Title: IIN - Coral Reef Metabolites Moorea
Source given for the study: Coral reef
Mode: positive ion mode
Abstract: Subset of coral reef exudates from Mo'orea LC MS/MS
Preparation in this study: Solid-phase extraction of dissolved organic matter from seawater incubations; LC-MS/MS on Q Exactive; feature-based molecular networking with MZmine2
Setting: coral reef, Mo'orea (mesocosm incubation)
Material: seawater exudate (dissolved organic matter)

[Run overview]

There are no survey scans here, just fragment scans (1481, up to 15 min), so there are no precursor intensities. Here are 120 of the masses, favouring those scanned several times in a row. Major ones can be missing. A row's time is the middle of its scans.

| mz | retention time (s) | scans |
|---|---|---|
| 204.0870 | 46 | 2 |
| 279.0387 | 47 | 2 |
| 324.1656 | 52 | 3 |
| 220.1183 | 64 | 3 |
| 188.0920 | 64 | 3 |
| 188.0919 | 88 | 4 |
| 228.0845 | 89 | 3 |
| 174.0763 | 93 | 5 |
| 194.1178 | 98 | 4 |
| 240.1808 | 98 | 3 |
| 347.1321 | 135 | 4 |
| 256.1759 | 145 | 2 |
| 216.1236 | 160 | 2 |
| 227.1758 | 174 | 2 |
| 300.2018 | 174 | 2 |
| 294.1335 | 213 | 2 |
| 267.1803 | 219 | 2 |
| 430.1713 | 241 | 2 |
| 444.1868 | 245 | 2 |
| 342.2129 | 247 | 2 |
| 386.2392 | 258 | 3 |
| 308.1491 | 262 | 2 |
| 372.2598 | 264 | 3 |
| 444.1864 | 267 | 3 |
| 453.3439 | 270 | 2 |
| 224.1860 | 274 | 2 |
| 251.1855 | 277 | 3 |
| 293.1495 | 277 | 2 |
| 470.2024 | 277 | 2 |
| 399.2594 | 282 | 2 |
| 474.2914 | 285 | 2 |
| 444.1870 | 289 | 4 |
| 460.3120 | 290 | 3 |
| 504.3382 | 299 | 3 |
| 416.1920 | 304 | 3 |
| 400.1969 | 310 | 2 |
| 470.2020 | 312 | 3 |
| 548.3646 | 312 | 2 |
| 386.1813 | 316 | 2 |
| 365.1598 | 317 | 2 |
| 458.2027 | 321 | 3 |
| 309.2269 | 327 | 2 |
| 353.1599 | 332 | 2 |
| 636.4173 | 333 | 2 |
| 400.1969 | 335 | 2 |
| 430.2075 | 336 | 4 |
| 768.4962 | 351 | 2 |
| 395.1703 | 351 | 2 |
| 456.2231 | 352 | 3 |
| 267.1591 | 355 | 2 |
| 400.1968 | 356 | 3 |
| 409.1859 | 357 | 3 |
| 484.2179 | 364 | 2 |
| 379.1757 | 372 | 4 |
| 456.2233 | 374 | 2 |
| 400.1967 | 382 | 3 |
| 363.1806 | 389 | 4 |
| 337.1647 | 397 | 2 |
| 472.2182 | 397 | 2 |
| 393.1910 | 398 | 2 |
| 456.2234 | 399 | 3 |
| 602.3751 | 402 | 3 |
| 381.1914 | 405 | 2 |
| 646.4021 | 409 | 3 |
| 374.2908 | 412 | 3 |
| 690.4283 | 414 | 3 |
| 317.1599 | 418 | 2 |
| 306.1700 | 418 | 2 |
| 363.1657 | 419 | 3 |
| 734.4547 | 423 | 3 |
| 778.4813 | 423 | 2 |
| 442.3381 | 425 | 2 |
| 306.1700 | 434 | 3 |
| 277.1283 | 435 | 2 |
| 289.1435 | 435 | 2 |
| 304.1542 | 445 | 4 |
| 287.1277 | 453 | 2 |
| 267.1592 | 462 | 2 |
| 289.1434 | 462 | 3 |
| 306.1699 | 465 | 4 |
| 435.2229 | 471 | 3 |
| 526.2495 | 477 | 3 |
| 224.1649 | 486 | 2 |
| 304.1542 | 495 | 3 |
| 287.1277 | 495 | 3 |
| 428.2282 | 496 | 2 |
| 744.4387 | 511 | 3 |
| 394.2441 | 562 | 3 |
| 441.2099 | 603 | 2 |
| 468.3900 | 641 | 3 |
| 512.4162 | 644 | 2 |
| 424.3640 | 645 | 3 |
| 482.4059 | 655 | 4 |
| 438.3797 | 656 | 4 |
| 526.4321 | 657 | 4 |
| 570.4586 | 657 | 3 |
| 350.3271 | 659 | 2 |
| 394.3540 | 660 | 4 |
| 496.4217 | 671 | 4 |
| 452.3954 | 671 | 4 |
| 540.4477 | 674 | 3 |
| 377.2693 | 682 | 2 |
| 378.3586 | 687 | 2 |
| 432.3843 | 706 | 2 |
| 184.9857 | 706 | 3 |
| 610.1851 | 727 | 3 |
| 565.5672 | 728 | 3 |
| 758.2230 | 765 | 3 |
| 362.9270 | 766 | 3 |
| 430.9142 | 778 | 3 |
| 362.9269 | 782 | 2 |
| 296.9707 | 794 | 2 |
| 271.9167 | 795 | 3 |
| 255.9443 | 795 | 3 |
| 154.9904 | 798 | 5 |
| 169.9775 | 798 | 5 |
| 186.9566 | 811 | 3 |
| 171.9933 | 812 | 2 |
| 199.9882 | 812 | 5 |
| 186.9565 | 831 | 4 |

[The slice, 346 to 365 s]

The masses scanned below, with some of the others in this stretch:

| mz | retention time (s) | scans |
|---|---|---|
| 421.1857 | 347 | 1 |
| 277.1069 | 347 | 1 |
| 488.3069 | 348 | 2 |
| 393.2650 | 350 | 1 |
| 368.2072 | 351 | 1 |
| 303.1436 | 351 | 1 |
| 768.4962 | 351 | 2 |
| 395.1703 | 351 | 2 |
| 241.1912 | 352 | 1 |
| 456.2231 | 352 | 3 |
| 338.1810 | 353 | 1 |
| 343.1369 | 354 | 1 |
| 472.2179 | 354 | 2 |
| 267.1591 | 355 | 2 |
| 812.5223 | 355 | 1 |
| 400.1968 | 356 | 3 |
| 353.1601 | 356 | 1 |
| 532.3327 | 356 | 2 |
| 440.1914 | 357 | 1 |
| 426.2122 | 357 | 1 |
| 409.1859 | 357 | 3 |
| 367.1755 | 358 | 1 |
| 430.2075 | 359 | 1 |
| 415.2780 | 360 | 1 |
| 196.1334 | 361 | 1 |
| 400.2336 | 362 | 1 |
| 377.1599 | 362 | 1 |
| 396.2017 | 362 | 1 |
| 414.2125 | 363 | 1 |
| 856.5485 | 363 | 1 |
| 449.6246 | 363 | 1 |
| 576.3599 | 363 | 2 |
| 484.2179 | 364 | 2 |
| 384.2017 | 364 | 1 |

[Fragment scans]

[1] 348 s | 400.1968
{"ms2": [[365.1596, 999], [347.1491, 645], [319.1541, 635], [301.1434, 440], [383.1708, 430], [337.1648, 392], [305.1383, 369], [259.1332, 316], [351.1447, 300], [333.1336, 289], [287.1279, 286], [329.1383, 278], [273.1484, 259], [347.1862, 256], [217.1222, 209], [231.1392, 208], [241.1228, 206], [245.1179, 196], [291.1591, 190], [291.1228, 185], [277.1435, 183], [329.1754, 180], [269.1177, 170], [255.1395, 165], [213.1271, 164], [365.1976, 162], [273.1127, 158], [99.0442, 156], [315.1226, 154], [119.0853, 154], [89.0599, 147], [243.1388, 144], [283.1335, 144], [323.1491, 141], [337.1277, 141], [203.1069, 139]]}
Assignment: Likely formula C19H26O8 ([M+NH4]+, ion C19H30NO8+).
Peak formulas, by exact mass: 89.0599 C4H9O2+; 99.0442 C5H7O2+; 119.0853 C9H11+; 203.1069 C13H15O2+; 213.1271 C15H17O+; 217.1222 C14H17O2+; 231.1392 C15H19O2+; 241.1228 C16H17O2+; 243.1388 C16H19O2+; 259.1332 C16H19O3+; 269.1177 C17H17O3+; 273.1127 C16H17O4+; 273.1484 C17H21O3+; 277.1435 C16H21O4+; 283.1335 C18H19O3+; 287.1279 C17H19O4+; 291.1228 C16H19O5+; 291.1591 C17H23O4+; 301.1434 C18H21O4+; 305.1383 C17H21O5+; 315.1226 C18H19O5+; 319.1541 C18H23O5+; 323.1491 C17H23O6+; 329.1383 C19H21O5+; 333.1336 C18H21O6+; 337.1277 C17H21O7+; 337.1648 C18H25O6+; 347.1491 C19H23O6+; 351.1447 C18H23O7+; 365.1596 C19H25O7+; 383.1708 C19H27O8+

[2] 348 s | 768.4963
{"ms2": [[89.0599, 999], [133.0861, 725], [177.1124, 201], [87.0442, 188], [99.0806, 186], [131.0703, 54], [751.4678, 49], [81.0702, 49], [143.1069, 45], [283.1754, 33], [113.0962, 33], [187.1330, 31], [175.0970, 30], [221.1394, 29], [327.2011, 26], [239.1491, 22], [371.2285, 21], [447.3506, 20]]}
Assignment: Likely formula C34H70O17 ([M+NH4]+, ion C34H74NO17+). Likely class: Organooxygen compounds.
Structure candidates for C34H70O17 [M+NH4]+, most likely first: CCC(CO)(COCCOCCOCCOCCOCCOCCOCCO)COCCOCCOCCOCCOCCOCCOCCO (in silico), p=7%; CCC(COCCOCCOCCOCCO)(COCCOCCOCCOCCOCCO)COCCOCCOCCOCCOCCO (in silico), p=4%; none of these, p=89%
Peak formulas, by exact mass: 81.0702 C6H9+; 87.0442 C4H7O2+; 89.0599 C4H9O2+; 99.0806 C6H11O+; 131.0703 C6H11O3+; 133.0861 C6H13O3+; 143.1069 C8H15O2+; 177.1124 C8H17O4+; 751.4678 C34H71O17+

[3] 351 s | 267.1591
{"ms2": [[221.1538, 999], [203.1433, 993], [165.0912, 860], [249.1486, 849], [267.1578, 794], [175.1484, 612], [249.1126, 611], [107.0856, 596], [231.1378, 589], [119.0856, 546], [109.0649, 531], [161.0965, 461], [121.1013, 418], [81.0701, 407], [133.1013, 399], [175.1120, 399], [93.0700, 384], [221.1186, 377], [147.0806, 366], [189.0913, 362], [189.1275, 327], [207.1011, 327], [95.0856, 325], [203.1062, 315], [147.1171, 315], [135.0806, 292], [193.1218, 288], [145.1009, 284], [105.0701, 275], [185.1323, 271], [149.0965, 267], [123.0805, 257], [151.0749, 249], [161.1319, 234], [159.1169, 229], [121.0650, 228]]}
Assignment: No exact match. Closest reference: Damsin, C=C1C(=O)OC2C1CCC(C)C1CCC(=O)C12C ([M+H]+ 249.1485), shifted by +18.0106 (+H2O). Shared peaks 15, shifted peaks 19. That gives C15H23O4+. Most simply water added: a hydrated form, or a less dehydrated ion of the same compound, position undetermined. The link is tentative.
Peak formulas, by exact mass: 81.0701 C6H9+; 93.0700 C7H9+; 95.0856 C7H11+; 105.0701 C8H9+; 107.0856 C8H11+; 109.0649 C7H9O+; 119.0856 C9H11+; 121.0650 C8H9O+; 121.1013 C9H13+; 123.0805 C8H11O+; 133.1013 C10H13+; 135.0806 C9H11O+; 145.1009 C11H13+; 147.0806 C10H11O+; 147.1171 C11H15+; 149.0965 C10H13O+; 151.0749 C9H11O2+; 159.1169 C12H15+; 161.0965 C11H13O+; 161.1319 C12H17+; 165.0912 C10H13O2+; 175.1120 C12H15O+; 175.1484 C13H19+; 185.1323 C14H17+; 189.0913 C12H13O2+; 189.1275 C13H17O+; 193.1218 C12H17O2+; 203.1433 C14H19O+; 207.1011 C12H15O3+; 221.1538 C14H21O2+; 231.1378 C15H19O2+; 249.1486 C15H21O3+; 267.1578 C15H23O4+ precursor

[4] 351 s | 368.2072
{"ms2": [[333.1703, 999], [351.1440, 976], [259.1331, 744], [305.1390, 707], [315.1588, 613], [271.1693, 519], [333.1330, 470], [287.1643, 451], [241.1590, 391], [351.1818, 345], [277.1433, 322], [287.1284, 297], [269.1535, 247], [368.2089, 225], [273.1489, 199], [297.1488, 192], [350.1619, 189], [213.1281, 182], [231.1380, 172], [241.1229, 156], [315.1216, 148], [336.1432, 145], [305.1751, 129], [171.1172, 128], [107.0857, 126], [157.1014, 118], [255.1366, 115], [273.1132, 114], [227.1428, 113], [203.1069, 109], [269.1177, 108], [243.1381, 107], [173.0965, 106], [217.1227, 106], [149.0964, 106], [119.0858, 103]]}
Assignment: Likely formula C19H26O6 ([M+NH4]+, ion C19H30NO6+).
Peak formulas, by exact mass: 107.0857 C8H11+; 119.0858 C9H11+; 149.0964 C10H13O+; 157.1014 C12H13+; 171.1172 C13H15+; 173.0965 C12H13O+; 203.1069 C13H15O2+; 217.1227 C14H17O2+; 227.1428 C16H19O+; 231.1380 C15H19O2+; 241.1229 C16H17O2+; 241.1590 C17H21O+; 243.1381 C16H19O2+; 259.1331 C16H19O3+; 269.1177 C17H17O3+; 269.1535 C18H21O2+; 271.1693 C18H23O2+; 273.1132 C16H17O4+; 273.1489 C17H21O3+; 277.1433 C16H21O4+; 287.1284 C17H19O4+; 287.1643 C18H23O3+; 297.1488 C19H21O3+; 305.1390 C17H21O5+; 305.1751 C18H25O4+; 315.1588 C19H23O4+; 333.1703 C19H25O5+; 351.1818 C19H27O6+; 368.2089 C19H30NO6+ precursor

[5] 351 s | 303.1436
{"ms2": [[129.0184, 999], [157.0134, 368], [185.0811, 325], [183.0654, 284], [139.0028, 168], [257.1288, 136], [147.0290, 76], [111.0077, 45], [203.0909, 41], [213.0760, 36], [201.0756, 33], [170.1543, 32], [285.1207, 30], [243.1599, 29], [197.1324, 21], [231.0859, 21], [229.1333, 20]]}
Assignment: The ion is C14H23O7+. Likely class: Carboxylic acids and derivatives.
Peak formulas, by exact mass: 111.0077 C5H3O3+; 129.0184 C5H5O4+; 147.0290 C5H7O5+; 157.0134 C6H5O5+; 183.0654 C9H11O4+; 185.0811 C9H13O4+; 203.0909 C9H15O5+

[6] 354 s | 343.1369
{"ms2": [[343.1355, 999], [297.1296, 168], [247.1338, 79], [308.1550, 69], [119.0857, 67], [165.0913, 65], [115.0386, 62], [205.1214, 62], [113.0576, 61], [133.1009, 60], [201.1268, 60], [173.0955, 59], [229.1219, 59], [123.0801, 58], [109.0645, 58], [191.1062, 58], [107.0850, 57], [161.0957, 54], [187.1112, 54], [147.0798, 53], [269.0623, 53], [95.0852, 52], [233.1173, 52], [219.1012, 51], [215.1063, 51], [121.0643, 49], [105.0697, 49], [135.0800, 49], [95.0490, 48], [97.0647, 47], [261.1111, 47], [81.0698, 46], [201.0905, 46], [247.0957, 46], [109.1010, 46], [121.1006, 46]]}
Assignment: Likely formula C14H24O8 ([M+Na]+, ion C14H24NaO8+). A better scan would help confirm this.
Peak formulas, by exact mass: 81.0698 C6H9+; 95.0490 C6H7O+; 95.0852 C7H11+; 97.0647 C6H9O+; 105.0697 C8H9+; 107.0850 C8H11+; 109.0645 C7H9O+; 109.1010 C8H13+; 113.0576 C4H10NaO2+; 115.0386 C5H7O3+; 119.0857 C9H11+; 121.0643 C8H9O+; 121.1006 C9H13+; 123.0801 C8H11O+; 133.1009 C10H13+; 135.0800 C9H11O+; 147.0798 C10H11O+; 161.0957 C11H13O+; 165.0913 C10H13O2+; 173.0955 C12H13O+; 187.1112 C13H15O+; 191.1062 C12H15O2+; 201.0905 C13H13O2+; 219.1012 C13H15O3+; 343.1355 C14H24NaO8+ precursor

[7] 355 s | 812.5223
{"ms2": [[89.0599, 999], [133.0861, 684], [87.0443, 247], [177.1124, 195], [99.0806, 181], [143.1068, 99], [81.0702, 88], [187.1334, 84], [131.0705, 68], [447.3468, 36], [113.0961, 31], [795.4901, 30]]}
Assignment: Likely formula C36H74O18 ([M+NH4]+, ion C36H78NO18+). Likely class: Organooxygen compounds.
Peak formulas, by exact mass: 81.0702 C6H9+; 87.0443 C4H7O2+; 89.0599 C4H9O2+; 99.0806 C6H11O+; 131.0705 C6H11O3+; 133.0861 C6H13O3+; 143.1068 C8H15O2+; 177.1124 C8H17O4+; 187.1334 C10H19O3+

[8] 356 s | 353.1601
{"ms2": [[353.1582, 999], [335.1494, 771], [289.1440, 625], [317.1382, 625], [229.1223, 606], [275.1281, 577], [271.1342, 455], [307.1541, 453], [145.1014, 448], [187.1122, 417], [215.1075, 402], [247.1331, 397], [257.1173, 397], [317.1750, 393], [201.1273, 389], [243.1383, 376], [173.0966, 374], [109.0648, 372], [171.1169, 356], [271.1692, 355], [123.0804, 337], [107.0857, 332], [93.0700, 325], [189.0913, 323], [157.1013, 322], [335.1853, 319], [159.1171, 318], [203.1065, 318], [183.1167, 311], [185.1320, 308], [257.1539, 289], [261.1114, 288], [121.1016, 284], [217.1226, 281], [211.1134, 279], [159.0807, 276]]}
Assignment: The ion is C18H25O7+.
Peak formulas, by exact mass: 93.0700 C7H9+; 107.0857 C8H11+; 109.0648 C7H9O+; 121.1016 C9H13+; 123.0804 C8H11O+; 145.1014 C11H13+; 157.1013 C12H13+; 159.0807 C11H11O+; 159.1171 C12H15+; 171.1169 C13H15+; 173.0966 C12H13O+; 183.1167 C14H15+; 185.1320 C14H17+; 187.1122 C13H15O+; 189.0913 C12H13O2+; 201.1273 C14H17O+; 203.1065 C13H15O2+; 215.1075 C14H15O2+; 217.1226 C14H17O2+; 229.1223 C15H17O2+; 243.1383 C16H19O2+; 247.1331 C15H19O3+; 257.1173 C16H17O3+; 257.1539 C17H21O2+; 261.1114 C15H17O4+; 271.1342 C17H19O3+; 275.1281 C16H19O4+; 289.1440 C17H21O4+; 307.1541 C17H23O5+; 317.1382 C18H21O5+; 335.1494 C18H23O6+; 353.1582 C18H25O7+ precursor

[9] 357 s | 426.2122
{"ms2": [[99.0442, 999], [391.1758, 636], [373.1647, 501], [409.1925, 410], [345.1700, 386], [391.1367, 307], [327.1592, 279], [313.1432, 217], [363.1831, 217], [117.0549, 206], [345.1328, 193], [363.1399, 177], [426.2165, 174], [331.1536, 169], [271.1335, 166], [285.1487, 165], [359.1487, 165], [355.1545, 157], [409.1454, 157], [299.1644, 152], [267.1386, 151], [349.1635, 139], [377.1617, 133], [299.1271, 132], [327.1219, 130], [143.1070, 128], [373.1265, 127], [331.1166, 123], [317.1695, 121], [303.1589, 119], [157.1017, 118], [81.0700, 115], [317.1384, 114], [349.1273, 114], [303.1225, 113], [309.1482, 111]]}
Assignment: Likely formula C21H28O8 ([M+NH4]+, ion C21H32NO8+).
Peak formulas, by exact mass: 81.0700 C6H9+; 99.0442 C5H7O2+; 117.0549 C5H9O3+; 143.1070 C8H15O2+; 157.1017 C12H13+; 267.1386 C18H19O2+; 285.1487 C18H21O3+; 299.1271 C18H19O4+; 299.1644 C19H23O3+; 303.1589 C18H23O4+; 309.1482 C20H21O3+; 313.1432 C19H21O4+; 317.1384 C18H21O5+; 327.1219 C19H19O5+; 327.1592 C20H23O4+; 331.1166 C18H19O6+; 331.1536 C19H23O5+; 345.1328 C19H21O6+; 345.1700 C20H25O5+; 349.1273 C18H21O7+; 349.1635 C19H25O6+; 355.1545 C21H23O5+; 359.1487 C20H23O6+; 373.1647 C21H25O6+; 391.1758 C21H27O7+; 426.2165 C21H32NO8+ precursor

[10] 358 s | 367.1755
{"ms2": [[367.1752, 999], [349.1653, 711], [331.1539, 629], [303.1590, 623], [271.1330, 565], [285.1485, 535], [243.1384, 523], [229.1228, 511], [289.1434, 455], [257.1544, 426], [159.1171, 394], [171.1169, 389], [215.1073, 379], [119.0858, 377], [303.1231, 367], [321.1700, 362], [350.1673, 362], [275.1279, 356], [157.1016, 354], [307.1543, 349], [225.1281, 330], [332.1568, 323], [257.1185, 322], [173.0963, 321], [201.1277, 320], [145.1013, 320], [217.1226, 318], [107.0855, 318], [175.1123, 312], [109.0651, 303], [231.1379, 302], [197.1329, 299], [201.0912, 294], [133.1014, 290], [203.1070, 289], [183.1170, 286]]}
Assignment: The ion is C19H27O7+.
Peak formulas, by exact mass: 107.0855 C8H11+; 109.0651 C7H9O+; 119.0858 C9H11+; 133.1014 C10H13+; 145.1013 C11H13+; 157.1016 C12H13+; 159.1171 C12H15+; 171.1169 C13H15+; 173.0963 C12H13O+; 175.1123 C12H15O+; 183.1170 C14H15+; 197.1329 C15H17+; 201.0912 C13H13O2+; 201.1277 C14H17O+; 203.1070 C13H15O2+; 215.1073 C14H15O2+; 217.1226 C14H17O2+; 225.1281 C16H17O+; 229.1228 C15H17O2+; 231.1379 C15H19O2+; 243.1384 C16H19O2+; 257.1185 C16H17O3+; 257.1544 C17H21O2+; 271.1330 C17H19O3+; 275.1279 C16H19O4+; 285.1485 C18H21O3+; 289.1434 C17H21O4+; 303.1231 C17H19O5+; 303.1590 C18H23O4+; 307.1543 C17H23O5+; 321.1700 C18H25O5+; 331.1539 C19H23O5+; 349.1653 C19H25O6+; 367.1752 C19H27O7+ precursor

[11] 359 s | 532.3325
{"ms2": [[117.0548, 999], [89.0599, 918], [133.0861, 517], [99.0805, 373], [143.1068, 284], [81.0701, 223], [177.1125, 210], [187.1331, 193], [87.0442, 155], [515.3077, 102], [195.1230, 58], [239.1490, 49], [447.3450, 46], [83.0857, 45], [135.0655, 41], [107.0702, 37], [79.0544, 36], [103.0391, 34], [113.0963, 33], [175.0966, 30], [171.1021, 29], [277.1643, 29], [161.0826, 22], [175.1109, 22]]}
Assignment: Likely formula C23H46O12 ([M+NH4]+, ion C23H50NO12+).
Peak formulas, by exact mass: 81.0701 C6H9+; 83.0857 C6H11+; 87.0442 C4H7O2+; 89.0599 C4H9O2+; 99.0805 C6H11O+; 117.0548 C5H9O3+; 133.0861 C6H13O3+; 135.0655 C5H11O4+; 143.1068 C8H15O2+; 177.1125 C8H17O4+; 187.1331 C10H19O3+; 195.1230 C8H19O5+; 239.1490 C10H23O6+; 515.3077 C23H47O12+

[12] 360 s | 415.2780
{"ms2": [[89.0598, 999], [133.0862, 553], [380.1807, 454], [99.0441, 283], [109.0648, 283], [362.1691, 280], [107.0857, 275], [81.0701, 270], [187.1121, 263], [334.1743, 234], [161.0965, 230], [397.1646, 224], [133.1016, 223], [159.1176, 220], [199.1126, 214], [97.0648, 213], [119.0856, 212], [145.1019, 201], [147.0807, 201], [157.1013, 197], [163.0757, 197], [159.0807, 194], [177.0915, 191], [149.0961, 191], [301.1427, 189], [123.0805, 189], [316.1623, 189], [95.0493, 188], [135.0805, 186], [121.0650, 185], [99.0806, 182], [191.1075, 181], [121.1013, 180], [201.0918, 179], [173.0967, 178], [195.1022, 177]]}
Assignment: Fragments with one fitting formula: 159.1176 C12H15+, 157.1013 C12H13+, 149.0961 C10H13O+, 145.1019 C11H13+, 135.0805 C9H11O+, 133.1016 C10H13+, 133.0862 C6H13O3+, 123.0805 C8H11O+, 121.1013 C9H13+, 121.0650 C8H9O+, 119.0856 C9H11+, 109.0648 C7H9O+, 107.0857 C8H11+, 99.0806 C6H11O+, 99.0441 C5H7O2+, 97.0648 C6H9O+, 95.0493 C6H7O+, 89.0598 C4H9O2+, 81.0701 C6H9+.

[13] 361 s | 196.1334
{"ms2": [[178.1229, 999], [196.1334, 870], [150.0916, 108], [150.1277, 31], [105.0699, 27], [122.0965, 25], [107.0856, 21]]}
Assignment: The ion is C11H18NO2+.
Peak formulas, by exact mass: 150.0916 C9H12NO+; 178.1229 C11H16NO+; 196.1334 C11H18NO2+ precursor

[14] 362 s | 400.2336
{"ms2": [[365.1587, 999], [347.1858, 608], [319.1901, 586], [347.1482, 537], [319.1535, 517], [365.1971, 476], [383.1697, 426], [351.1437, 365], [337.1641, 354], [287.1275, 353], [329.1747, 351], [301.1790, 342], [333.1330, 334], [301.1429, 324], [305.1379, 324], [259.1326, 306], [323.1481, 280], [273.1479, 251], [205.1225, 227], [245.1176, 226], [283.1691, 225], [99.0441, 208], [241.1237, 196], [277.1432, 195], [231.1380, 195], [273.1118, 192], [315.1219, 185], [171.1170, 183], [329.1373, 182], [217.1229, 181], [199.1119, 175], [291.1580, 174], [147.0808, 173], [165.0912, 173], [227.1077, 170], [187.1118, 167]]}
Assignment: Likely formula C20H30O7 ([M+NH4]+, ion C20H34NO7+).
Peak formulas, by exact mass: 99.0441 C5H7O2+; 147.0808 C10H11O+; 165.0912 C10H13O2+; 171.1170 C13H15+; 187.1118 C13H15O+; 199.1119 C14H15O+; 205.1225 C13H17O2+; 217.1229 C14H17O2+; 273.1479 C17H21O3+; 283.1691 C19H23O2+; 287.1275 C17H19O4+; 301.1429 C18H21O4+; 301.1790 C19H25O3+; 305.1379 C17H21O5+; 319.1535 C18H23O5+; 319.1901 C19H27O4+; 323.1481 C17H23O6+; 329.1747 C20H25O4+; 337.1641 C18H25O6+; 347.1858 C20H27O5+; 365.1971 C20H29O6+

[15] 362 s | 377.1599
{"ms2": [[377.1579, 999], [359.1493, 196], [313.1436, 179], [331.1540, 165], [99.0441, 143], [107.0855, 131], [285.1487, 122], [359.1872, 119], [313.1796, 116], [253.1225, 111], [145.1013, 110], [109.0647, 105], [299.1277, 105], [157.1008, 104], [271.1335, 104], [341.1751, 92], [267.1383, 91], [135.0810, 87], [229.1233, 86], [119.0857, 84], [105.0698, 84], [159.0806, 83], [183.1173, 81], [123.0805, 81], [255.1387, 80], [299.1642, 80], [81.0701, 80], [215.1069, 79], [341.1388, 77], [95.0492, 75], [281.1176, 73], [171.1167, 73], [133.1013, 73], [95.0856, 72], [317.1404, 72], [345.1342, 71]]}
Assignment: The ion is C20H25O7+.
Peak formulas, by exact mass: 81.0701 C6H9+; 95.0492 C6H7O+; 95.0856 C7H11+; 99.0441 C5H7O2+; 105.0698 C8H9+; 107.0855 C8H11+; 109.0647 C7H9O+; 119.0857 C9H11+; 123.0805 C8H11O+; 133.1013 C10H13+; 135.0810 C9H11O+; 145.1013 C11H13+; 157.1008 C12H13+; 159.0806 C11H11O+; 171.1167 C13H15+; 183.1173 C14H15+; 215.1069 C14H15O2+; 229.1233 C15H17O2+; 253.1225 C17H17O2+; 255.1387 C17H19O2+; 267.1383 C18H19O2+; 271.1335 C17H19O3+; 281.1176 C18H17O3+; 285.1487 C18H21O3+; 299.1277 C18H19O4+; 299.1642 C19H23O3+; 313.1436 C19H21O4+; 331.1540 C19H23O5+; 341.1388 C20H21O5+; 345.1342 C19H21O6+; 359.1493 C20H23O6+; 377.1579 C20H25O7+ precursor

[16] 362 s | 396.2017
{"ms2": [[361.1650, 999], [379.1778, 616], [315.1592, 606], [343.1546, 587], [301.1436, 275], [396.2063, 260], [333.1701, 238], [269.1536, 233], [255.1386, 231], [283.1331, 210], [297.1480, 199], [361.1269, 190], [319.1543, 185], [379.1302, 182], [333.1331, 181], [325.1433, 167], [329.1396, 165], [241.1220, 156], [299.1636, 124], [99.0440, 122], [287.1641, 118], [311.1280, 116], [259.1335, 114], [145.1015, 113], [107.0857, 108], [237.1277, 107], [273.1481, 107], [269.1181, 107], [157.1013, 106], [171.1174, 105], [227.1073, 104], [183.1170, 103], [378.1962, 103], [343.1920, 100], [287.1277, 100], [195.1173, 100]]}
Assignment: Likely formula C20H26O7 ([M+NH4]+, ion C20H30NO7+).
Peak formulas, by exact mass: 99.0440 C5H7O2+; 107.0857 C8H11+; 145.1015 C11H13+; 157.1013 C12H13+; 171.1174 C13H15+; 183.1170 C14H15+; 195.1173 C15H15+; 237.1277 C17H17O+; 255.1386 C17H19O2+; 259.1335 C16H19O3+; 269.1181 C17H17O3+; 269.1536 C18H21O2+; 273.1481 C17H21O3+; 283.1331 C18H19O3+; 287.1277 C17H19O4+; 287.1641 C18H23O3+; 297.1480 C19H21O3+; 299.1636 C19H23O3+; 301.1436 C18H21O4+; 311.1280 C19H19O4+; 315.1592 C19H23O4+; 319.1543 C18H23O5+; 325.1433 C20H21O4+; 329.1396 C19H21O5+; 333.1331 C18H21O6+; 333.1701 C19H25O5+; 343.1546 C20H23O5+; 361.1650 C20H25O6+; 396.2063 C20H30NO7+ precursor

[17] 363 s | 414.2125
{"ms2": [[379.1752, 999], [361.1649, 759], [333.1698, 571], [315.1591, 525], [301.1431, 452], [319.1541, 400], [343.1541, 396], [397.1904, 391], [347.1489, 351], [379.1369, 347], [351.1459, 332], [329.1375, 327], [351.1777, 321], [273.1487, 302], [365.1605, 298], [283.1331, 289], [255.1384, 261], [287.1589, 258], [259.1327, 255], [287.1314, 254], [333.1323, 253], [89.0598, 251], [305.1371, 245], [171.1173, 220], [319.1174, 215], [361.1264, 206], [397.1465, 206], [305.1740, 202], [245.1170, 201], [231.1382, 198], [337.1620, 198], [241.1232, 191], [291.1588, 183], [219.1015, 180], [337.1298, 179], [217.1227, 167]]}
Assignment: Likely formula C20H28O8 ([M+NH4]+, ion C20H32NO8+).
Peak formulas, by exact mass: 89.0598 C4H9O2+; 171.1173 C13H15+; 217.1227 C14H17O2+; 219.1015 C13H15O3+; 231.1382 C15H19O2+; 255.1384 C17H19O2+; 273.1487 C17H21O3+; 283.1331 C18H19O3+; 291.1588 C17H23O4+; 301.1431 C18H21O4+; 305.1740 C18H25O4+; 315.1591 C19H23O4+; 319.1174 C17H19O6+; 319.1541 C18H23O5+; 329.1375 C19H21O5+; 333.1323 C18H21O6+; 333.1698 C19H25O5+; 337.1298 C17H21O7+; 343.1541 C20H23O5+; 347.1489 C19H23O6+; 361.1649 C20H25O6+; 365.1605 C19H25O7+; 379.1752 C20H27O7+

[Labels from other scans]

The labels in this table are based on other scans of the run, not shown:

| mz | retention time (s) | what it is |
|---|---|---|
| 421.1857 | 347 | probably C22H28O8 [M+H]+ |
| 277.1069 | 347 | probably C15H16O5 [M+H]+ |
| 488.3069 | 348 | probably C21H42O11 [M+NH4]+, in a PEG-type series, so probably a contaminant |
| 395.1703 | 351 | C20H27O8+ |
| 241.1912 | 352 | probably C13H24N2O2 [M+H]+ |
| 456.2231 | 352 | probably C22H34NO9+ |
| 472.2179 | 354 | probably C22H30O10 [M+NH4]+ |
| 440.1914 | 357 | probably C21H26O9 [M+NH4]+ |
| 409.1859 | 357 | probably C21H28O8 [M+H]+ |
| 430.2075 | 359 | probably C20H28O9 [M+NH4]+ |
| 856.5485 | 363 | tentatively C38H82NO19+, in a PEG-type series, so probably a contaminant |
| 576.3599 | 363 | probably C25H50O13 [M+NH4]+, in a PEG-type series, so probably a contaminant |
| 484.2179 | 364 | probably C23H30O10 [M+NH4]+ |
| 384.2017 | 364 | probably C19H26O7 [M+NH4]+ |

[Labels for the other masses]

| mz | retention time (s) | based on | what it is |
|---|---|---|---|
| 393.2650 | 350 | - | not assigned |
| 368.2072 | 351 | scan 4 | probably C19H26O6 [M+NH4]+ |
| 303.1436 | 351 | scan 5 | C14H23O7+ |
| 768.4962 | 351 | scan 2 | probably C34H70O17 [M+NH4]+, in a PEG-type series, so probably a contaminant |
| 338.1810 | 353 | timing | probably [M+NH4]+ of the molecule that gives 343.1369 (C14H24O8) |
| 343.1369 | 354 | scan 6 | probably C14H24O8 [M+Na]+ |
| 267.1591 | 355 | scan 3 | C15H23O4+ |
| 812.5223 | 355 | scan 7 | probably C36H74O18 [M+NH4]+, in a PEG-type series, so probably a contaminant |
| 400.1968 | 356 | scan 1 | probably C19H26O8 [M+NH4]+ |
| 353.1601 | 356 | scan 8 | C18H25O7+ |
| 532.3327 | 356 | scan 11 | probably C23H46O12 [M+NH4]+, in a PEG-type series, so probably a contaminant |
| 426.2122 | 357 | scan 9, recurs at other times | probably C21H28O8 [M+NH4]+ (perhaps background, or a peak's tail) |
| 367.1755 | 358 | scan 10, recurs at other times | C19H27O7+ (perhaps background, or a peak's tail) |
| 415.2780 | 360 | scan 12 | not assigned |
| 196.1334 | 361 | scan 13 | C11H18NO2+ |
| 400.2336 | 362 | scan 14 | probably C20H30O7 [M+NH4]+ |
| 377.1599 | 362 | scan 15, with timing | probably [M+H-2H2O]+ of the molecule that gives 430.2075 (C20H28O9) |
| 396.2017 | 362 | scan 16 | probably C20H26O7 [M+NH4]+ |
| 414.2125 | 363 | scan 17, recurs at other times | probably C20H28O8 [M+NH4]+ (perhaps background, or a peak's tail) |
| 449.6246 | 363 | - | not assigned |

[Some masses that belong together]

- At 354 s, 2 masses probably come from one molecule, C14H24O8: 343.1369 [M+Na]+ and 338.1810 [M+NH4]+.
- At 359 s, 2 masses probably come from one molecule, C20H28O9: 430.2075 [M+NH4]+ and 377.1599 [M+H-2H2O]+.